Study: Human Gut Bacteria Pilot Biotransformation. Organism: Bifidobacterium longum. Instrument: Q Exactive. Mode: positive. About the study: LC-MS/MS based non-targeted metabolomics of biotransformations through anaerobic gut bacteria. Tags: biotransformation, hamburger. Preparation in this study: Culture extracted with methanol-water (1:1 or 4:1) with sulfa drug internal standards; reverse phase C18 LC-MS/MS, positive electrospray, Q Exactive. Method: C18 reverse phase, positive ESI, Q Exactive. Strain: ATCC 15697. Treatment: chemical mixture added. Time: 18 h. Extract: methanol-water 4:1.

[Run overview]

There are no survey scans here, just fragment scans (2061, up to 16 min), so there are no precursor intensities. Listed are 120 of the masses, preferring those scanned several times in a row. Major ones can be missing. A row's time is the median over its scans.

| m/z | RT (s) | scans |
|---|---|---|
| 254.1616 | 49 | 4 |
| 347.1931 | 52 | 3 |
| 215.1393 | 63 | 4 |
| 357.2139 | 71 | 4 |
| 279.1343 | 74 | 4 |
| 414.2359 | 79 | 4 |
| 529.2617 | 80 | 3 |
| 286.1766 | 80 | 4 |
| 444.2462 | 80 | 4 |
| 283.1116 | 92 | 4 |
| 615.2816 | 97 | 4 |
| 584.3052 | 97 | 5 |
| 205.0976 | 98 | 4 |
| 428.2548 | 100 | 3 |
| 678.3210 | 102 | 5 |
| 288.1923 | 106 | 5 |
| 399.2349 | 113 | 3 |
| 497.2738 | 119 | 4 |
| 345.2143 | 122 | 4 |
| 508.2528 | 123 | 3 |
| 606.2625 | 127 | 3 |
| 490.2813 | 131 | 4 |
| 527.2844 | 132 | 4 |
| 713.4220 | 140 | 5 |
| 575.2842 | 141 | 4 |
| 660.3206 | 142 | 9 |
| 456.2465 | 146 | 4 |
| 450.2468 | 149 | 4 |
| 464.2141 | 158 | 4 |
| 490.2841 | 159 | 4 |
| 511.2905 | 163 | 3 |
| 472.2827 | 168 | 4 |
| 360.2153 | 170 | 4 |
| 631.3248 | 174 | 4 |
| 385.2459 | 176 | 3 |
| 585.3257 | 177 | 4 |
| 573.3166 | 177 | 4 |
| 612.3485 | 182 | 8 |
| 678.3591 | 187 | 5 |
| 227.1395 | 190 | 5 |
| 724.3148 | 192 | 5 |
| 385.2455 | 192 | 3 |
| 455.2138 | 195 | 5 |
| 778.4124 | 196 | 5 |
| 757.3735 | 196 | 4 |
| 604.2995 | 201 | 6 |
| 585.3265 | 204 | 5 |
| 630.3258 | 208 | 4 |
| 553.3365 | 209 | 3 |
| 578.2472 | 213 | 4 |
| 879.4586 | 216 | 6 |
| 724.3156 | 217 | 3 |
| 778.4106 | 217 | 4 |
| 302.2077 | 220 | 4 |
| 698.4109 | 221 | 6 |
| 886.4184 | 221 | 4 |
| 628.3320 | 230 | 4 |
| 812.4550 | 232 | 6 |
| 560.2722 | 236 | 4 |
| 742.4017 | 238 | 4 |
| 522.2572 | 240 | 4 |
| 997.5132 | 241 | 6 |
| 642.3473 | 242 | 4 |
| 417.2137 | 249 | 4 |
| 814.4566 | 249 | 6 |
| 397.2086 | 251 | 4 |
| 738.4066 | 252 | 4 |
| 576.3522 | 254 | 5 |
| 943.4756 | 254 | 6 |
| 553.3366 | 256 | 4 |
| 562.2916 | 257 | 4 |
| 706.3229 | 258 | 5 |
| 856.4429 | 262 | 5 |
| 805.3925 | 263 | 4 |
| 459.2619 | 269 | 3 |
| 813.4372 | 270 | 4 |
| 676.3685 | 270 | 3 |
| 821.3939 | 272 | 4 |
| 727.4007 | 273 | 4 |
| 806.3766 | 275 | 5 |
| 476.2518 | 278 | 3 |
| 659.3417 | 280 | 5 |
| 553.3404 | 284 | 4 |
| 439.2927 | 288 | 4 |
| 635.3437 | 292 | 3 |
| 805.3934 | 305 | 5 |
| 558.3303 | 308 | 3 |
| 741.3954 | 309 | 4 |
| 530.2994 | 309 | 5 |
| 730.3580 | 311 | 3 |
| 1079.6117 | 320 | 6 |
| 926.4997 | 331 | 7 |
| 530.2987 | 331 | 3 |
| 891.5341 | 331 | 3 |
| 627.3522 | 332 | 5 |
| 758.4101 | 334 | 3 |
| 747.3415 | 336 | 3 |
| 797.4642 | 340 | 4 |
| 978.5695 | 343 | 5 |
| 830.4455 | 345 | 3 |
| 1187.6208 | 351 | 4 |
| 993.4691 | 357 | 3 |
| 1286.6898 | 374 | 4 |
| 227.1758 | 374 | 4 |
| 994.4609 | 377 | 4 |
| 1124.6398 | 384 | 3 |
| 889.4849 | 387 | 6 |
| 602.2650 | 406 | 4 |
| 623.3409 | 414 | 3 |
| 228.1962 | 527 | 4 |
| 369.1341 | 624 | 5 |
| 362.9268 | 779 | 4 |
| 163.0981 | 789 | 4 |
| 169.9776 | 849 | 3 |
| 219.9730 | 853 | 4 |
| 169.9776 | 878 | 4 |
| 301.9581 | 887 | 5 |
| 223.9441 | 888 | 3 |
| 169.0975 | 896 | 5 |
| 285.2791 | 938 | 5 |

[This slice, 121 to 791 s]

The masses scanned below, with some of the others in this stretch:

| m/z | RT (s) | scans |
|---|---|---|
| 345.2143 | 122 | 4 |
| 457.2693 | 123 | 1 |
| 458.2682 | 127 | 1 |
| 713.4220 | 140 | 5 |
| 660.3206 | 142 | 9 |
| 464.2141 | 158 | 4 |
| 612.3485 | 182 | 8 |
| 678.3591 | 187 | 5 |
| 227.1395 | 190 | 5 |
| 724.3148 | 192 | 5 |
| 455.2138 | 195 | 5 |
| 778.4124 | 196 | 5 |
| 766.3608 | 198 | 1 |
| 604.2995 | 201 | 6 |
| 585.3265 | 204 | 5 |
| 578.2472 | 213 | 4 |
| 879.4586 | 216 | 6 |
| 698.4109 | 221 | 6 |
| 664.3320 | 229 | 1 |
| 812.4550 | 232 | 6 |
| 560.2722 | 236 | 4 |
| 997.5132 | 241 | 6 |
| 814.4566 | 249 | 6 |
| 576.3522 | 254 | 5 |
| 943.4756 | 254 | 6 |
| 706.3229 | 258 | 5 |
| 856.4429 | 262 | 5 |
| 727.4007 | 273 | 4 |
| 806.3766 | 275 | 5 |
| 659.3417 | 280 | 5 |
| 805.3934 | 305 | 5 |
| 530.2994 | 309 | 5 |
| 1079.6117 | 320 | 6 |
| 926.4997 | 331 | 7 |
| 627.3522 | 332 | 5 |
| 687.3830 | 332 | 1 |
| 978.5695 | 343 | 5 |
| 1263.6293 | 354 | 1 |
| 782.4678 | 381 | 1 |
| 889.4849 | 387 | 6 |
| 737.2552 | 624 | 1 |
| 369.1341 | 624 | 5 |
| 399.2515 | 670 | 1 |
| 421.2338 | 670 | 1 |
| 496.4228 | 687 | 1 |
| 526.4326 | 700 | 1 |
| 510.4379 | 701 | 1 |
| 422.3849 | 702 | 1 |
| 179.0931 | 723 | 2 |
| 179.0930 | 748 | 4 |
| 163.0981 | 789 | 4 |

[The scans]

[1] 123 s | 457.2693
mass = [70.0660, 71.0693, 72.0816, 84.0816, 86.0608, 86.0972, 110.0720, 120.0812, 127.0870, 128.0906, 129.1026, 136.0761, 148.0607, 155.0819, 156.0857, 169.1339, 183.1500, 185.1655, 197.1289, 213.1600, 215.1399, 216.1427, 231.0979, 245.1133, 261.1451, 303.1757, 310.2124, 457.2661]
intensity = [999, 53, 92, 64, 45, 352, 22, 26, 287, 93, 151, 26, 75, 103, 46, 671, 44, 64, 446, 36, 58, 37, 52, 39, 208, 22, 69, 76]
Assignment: Ion C21H37N4O7+, likely [M+H]+ of C21H36N4O7; structure open. (p = 0.78).
Chance of each structure for C21H36N4O7 [M+H]+:
  CCC(C)C(NC(=O)C(NC(=O)C1CCCN1)C(C)C)C(=O)NC(CCC(=O)O)C(=O)O (in silico) (0.09)
  CC(C)CC(NC(=O)C(NC(=O)C1CCCN1)C(C)C)C(=O)NC(CCC(=O)O)C(=O)O (in silico) (0.04)
  not listed (0.87)
Peaks:
  457.2661 C21H37N4O7+ (precursor)
  310.2124 C16H28N3O3+
  261.1451 C11H21N2O5+
  231.0979 C9H15N2O5+
  215.1399 C10H19N2O3+
  197.1289 C10H17N2O2+
  185.1655 C10H21N2O+
  183.1500 C10H19N2O+
  169.1339 C9H17N2O+
  155.0819 C7H11N2O2+
  148.0607 C5H10NO4+
  129.1026 C6H13N2O+
  127.0870 C6H11N2O+
  86.0972 C5H12N+
  86.0608 C4H8NO+
  84.0816 C5H10N+
  72.0816 C4H10N+
  70.0660 C4H8N+

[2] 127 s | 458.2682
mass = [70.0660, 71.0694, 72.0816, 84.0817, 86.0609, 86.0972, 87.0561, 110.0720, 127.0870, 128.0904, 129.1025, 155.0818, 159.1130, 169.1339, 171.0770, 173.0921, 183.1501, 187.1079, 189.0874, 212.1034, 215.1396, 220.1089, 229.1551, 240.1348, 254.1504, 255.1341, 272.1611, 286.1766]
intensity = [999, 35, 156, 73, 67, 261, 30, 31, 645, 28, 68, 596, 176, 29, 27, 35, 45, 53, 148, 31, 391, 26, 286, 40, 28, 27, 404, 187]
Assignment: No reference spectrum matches. Formula: undetermined. Fragments with one fitting formula: 159.1130 C7H15N2O2+, 155.0818 C7H11N2O2+, 129.1025 C6H13N2O+, 127.0870 C6H11N2O+, 86.0972 C5H12N+, 86.0609 C4H8NO+, 72.0816 C4H10N+.

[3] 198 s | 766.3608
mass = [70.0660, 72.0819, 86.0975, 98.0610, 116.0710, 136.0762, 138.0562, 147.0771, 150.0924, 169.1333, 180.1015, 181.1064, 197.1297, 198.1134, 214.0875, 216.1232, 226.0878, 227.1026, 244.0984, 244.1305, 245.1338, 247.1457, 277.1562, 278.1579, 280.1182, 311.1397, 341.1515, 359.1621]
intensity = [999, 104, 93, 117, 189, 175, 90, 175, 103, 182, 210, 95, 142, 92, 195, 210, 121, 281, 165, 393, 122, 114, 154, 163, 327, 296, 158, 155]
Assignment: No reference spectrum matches. Formula: undetermined. Fragments with one fitting formula: 150.0924 C9H12NO+, 147.0771 C5H11N2O3+, 136.0762 C8H10NO+, 116.0710 C5H10NO2+.

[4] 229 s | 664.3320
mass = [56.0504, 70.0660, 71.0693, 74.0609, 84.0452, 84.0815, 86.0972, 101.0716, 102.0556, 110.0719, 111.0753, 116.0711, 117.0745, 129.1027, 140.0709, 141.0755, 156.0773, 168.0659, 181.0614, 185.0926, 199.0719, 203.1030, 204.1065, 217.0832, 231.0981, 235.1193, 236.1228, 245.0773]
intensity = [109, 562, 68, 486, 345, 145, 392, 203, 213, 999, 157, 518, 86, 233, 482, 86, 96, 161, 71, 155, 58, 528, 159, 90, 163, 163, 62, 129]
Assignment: Ion formula probably C28H47N7NaO10+. Another ion of the same compound would help confirm this. (p = 0.54).
Peaks:
  199.0719 C8H11N2O4+
  185.0926 C8H13N2O3+
  181.0614 C8H9N2O3+
  168.0659 C8H10NO3+
  156.0773 C6H10N3O2+
  140.0709 C7H10NO2+
  129.1027 C6H13N2O+
  116.0711 C5H10NO2+
  110.0719 C5H8N3+
  102.0556 C4H8NO2+
  101.0716 C4H9N2O+
  86.0972 C5H12N+
  84.0815 C5H10N+
  84.0452 C4H6NO+
  74.0609 C3H8NO+
  70.0660 C4H8N+
  56.0504 C3H6N+

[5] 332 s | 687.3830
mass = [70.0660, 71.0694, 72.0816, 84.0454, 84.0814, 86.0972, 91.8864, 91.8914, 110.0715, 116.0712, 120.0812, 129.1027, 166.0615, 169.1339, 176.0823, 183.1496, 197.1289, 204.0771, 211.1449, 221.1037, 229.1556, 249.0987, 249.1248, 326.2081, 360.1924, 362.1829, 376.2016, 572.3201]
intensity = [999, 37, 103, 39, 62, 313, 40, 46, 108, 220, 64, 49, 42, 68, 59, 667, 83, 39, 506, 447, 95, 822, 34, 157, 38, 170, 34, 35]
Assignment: Ion C33H51N8O8+, likely [M+H]+ of C33H50N8O8; structure open. (p = 0.89). Class: Polypeptides.
Peaks:
  326.2081 C16H28N3O4+
  249.0987 C11H13N4O3+
  229.1556 C11H21N2O3+
  221.1037 C10H13N4O2+
  211.1449 C11H19N2O2+
  197.1289 C10H17N2O2+
  183.1496 C10H19N2O+
  176.0823 C9H10N3O+
  169.1339 C9H17N2O+
  166.0615 C7H8N3O2+
  129.1027 C6H13N2O+
  120.0812 C8H10N+
  116.0712 C5H10NO2+
  110.0715 C5H8N3+
  86.0972 C5H12N+
  84.0814 C5H10N+
  72.0816 C4H10N+
  70.0660 C4H8N+

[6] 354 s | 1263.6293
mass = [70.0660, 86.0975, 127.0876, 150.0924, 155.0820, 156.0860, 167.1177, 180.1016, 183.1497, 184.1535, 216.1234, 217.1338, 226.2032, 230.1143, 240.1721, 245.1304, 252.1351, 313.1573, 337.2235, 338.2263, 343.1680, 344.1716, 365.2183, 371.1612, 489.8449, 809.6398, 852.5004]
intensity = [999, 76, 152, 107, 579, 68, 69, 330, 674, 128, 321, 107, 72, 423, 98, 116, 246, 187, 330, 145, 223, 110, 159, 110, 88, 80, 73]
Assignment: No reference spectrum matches. Formula: undetermined. Fragments with one fitting formula: 155.0820 C7H11N2O2+, 150.0924 C9H12NO+.

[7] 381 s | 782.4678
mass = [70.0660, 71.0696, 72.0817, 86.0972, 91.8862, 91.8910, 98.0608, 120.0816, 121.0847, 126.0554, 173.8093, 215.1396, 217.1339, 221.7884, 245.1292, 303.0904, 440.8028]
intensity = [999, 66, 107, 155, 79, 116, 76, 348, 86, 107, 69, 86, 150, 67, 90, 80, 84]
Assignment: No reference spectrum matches. Formula: undetermined. Fragments with one fitting formula: 126.0554 C6H8NO2+, 120.0816 C8H10N+, 98.0608 C5H8NO+, 86.0972 C5H12N+.

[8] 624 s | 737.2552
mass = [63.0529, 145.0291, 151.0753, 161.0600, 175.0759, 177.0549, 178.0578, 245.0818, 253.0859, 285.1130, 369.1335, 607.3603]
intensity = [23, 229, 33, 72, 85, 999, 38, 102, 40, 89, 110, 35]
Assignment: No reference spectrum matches. Formula candidates: C49H37O7+, score 0.24.

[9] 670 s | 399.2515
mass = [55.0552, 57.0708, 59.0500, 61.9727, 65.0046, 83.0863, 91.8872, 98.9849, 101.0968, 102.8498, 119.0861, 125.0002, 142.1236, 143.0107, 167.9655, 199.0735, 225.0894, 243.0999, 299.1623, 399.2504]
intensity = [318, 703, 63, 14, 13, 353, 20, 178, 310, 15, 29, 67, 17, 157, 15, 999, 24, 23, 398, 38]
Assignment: [M+H]+ of C18H39O7P: Tri(butoxyethyl)phosphate, CCCCOCCOP(=O)(OCCOCCCC)OCCOCCCC. (p = 0.97). Class: Organic phosphoric acids and derivatives.
Chance of each structure for C18H39O7P [M+H]+:
  Tri(butoxyethyl)phosphate, CCCCOCCOP(=O)(OCCOCCCC)OCCOCCCC (0.97)
  not listed (0.03)
Peaks:
  399.2504 C18H40O7P+ (precursor)
  299.1623 C12H28O6P+ from *OP(=O)(OCCOCCCC)OCCOCCCC
  199.0735 C6H16O5P+
  143.0107 C2H8O5P+
  125.0002 C2H6O4P+
  101.0968 C6H13O+ from *CCOCCCC
  98.9849 H4O4P+
  83.0863 C6H11+
  59.0500 C3H7O+
  57.0708 C4H9+ from *CCCC
  55.0552 C4H7+

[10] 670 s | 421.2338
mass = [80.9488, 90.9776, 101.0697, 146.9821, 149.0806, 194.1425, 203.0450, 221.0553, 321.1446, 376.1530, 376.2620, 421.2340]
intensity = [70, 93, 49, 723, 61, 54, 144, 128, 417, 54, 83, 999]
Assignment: Appears at about the same time as scan 9, and the two masses fit one molecule, C18H39O7P, as [M+H]+ there and [M+Na]+ here. That would make the ion C18H39NaO7P+.
Chance of each structure for C18H39O7P [M+Na]+:
  Tri(butoxyethyl)phosphate, CCCCOCCOP(=O)(OCCOCCCC)OCCOCCCC (0.17)
  not listed (0.83)
Peaks:
  421.2340 C18H39NaO7P+ (precursor)
  321.1446 C12H27NaO6P+
  221.0553 C6H15NaO5P+
  203.0450 C6H13NaO4P+
  149.0806 C6H13O4+
  146.9821 C2H5NaO4P+

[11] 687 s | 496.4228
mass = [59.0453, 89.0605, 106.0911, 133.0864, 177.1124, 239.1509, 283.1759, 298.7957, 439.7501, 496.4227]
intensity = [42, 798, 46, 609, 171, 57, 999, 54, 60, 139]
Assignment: Ion C26H58NO7+, likely [M+NH4]+ of C26H54O7; structure open. (p = 0.91). Class: Organooxygen compounds.
Peaks:
  496.4227 C26H58NO7+ (precursor)
  283.1759 C12H27O7+

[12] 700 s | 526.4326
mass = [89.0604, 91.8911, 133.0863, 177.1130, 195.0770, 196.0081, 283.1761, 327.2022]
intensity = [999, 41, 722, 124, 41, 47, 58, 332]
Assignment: Ion C27H60NO8+, likely [M+NH4]+ of C27H56O8; structure open. (p = 0.98). Class: Organooxygen compounds.
Chance of each structure for C27H56O8 [M+NH4]+:
  CCCCCCCCCCCCCOCCOCCOCCOCCOCCOCCOCCO (0.19)
  CCCCCCCCCCCC(C)OCCOCCOCCOCCOCCOCCOCCO (in silico) (0.10)
  not listed (0.71)
Peaks:
  327.2022 C14H31O8+
  283.1761 C12H27O7+

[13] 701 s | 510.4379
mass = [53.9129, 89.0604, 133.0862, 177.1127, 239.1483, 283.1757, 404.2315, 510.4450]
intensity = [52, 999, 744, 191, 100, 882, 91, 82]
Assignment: Ion C27H60NO7+, likely [M+NH4]+ of C27H56O7; structure open. (p = 0.96).
Chance of each structure for C27H56O7 [M+NH4]+:
  CCCCCCCCCCCCCCCOCCOCCOCCOCCOCCOCCO (0.36)
  CCCCCCCCCCCCCC(C)OCCOCCOCCOCCOCCOCCO (in silico) (0.07)
  not listed (0.57)
Peaks:
  283.1757 C12H27O7+

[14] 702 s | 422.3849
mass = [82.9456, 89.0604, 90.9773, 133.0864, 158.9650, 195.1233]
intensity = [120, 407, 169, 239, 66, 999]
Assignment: Ion C23H52NO5+, likely [M+NH4]+ of C23H48O5; structure open. (p = 0.90).
Peaks:
  195.1233 C8H19O5+

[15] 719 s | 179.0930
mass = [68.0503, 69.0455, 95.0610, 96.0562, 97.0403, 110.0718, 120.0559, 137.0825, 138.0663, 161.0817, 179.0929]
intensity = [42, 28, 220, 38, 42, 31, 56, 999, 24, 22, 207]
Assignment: Ion formula C8H11N4O+; adduct and structure open. (p = 1.00).
Peaks:
  179.0929 C8H11N4O+ (precursor)
  137.0825 C6H9N4+
  120.0559 C6H6N3+
  97.0403 C4H5N2O+
  95.0610 C5H7N2+
  68.0503 C4H6N+

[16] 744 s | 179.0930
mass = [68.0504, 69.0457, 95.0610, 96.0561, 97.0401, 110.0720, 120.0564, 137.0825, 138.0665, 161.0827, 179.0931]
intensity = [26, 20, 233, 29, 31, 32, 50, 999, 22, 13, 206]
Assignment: Ion formula C8H11N4O+; adduct and structure open. (p = 1.00).
Peaks:
  179.0931 C8H11N4O+ (precursor)
  137.0825 C6H9N4+
  120.0564 C6H6N3+
  95.0610 C5H7N2+

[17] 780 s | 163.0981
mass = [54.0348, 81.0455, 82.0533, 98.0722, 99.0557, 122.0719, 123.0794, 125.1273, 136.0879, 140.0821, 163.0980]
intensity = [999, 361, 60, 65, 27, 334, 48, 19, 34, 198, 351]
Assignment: Ion formula C8H11N4+; adduct and structure open. (p = 1.00).
Peaks:
  163.0980 C8H11N4+ (precursor)
  122.0719 C6H8N3+
  98.0722 C4H8N3+
  81.0455 C4H5N2+
  54.0348 C3H4N+

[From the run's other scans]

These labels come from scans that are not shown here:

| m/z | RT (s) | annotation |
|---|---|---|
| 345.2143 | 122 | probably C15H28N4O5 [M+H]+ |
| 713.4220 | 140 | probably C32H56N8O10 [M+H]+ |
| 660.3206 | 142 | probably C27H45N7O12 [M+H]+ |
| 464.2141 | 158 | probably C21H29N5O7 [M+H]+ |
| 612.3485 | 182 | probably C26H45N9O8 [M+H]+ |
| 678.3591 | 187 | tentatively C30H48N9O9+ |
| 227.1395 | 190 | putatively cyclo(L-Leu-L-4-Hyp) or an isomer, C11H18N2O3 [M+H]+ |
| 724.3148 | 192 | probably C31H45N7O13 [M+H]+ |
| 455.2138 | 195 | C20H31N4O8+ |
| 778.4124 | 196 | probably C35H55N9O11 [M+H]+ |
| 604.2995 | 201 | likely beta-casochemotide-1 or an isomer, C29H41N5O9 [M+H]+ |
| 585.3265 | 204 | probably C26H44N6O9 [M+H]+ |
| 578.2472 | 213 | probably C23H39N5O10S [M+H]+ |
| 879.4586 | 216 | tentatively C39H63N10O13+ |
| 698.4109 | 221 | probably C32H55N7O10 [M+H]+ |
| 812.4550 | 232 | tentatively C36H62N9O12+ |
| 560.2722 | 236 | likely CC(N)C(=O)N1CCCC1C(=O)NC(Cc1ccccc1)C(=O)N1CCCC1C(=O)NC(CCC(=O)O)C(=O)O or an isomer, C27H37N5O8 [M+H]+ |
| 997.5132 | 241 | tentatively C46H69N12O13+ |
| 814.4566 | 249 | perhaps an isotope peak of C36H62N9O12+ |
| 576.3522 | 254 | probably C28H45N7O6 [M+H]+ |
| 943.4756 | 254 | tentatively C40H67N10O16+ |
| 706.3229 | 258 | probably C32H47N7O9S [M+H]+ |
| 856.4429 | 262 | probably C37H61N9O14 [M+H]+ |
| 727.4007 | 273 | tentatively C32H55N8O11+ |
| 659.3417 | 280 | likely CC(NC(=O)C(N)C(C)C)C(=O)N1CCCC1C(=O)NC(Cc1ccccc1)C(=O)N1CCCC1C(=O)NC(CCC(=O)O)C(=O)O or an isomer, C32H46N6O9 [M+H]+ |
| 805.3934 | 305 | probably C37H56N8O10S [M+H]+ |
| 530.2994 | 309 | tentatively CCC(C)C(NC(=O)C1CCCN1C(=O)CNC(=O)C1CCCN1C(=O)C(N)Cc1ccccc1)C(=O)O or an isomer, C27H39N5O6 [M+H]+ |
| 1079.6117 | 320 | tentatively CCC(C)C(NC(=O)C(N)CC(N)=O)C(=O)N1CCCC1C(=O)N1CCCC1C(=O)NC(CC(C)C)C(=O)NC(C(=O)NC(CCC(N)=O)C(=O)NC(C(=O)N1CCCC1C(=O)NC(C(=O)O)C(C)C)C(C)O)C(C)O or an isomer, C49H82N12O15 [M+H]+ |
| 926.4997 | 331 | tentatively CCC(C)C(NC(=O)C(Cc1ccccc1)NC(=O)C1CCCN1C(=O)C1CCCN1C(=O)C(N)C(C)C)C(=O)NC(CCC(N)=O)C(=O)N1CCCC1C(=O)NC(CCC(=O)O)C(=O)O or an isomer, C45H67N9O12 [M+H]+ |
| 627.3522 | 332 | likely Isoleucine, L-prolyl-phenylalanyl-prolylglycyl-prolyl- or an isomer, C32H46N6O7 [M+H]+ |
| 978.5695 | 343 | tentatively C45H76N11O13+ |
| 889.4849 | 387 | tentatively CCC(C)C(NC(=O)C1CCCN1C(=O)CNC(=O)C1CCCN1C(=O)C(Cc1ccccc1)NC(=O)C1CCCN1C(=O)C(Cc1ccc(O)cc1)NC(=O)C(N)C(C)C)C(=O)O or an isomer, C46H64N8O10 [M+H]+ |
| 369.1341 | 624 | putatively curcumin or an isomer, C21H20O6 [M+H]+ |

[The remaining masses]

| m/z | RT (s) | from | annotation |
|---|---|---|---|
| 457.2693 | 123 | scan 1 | probably C21H36N4O7 [M+H]+ |
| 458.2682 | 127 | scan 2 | unlabelled |
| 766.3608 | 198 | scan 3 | unlabelled |
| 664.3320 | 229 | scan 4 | tentatively C28H47N7NaO10+ |
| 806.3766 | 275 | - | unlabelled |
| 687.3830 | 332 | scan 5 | probably C33H50N8O8 [M+H]+ |
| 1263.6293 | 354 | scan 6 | unlabelled |
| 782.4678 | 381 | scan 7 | unlabelled |
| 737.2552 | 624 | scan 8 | unlabelled |
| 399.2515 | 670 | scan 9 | Tri(butoxyethyl)phosphate, C18H39O7P [M+H]+, usually a lab contaminant |
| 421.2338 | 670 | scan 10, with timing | probably [M+Na]+ of the molecule that gives 399.2515 (Tri(butoxyethyl)phosphate), usually a lab contaminant |
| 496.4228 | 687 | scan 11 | probably C26H54O7 [M+NH4]+ |
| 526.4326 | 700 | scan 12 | probably C27H56O8 [M+NH4]+ |
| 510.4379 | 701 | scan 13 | probably C27H56O7 [M+NH4]+ |
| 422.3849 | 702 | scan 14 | probably C23H48O5 [M+NH4]+ |
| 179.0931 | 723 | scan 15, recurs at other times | C8H11N4O+ (perhaps background, or a peak's tail) |
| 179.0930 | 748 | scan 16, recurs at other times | C8H11N4O+ (perhaps background, or a peak's tail) |
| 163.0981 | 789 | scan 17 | C8H11N4+ |

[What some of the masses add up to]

- At 670 s, 2 masses probably come from one molecule, Tri(butoxyethyl)phosphate (C18H39O7P), usually a lab contaminant: 399.2515 [M+H]+ and 421.2338 [M+Na]+.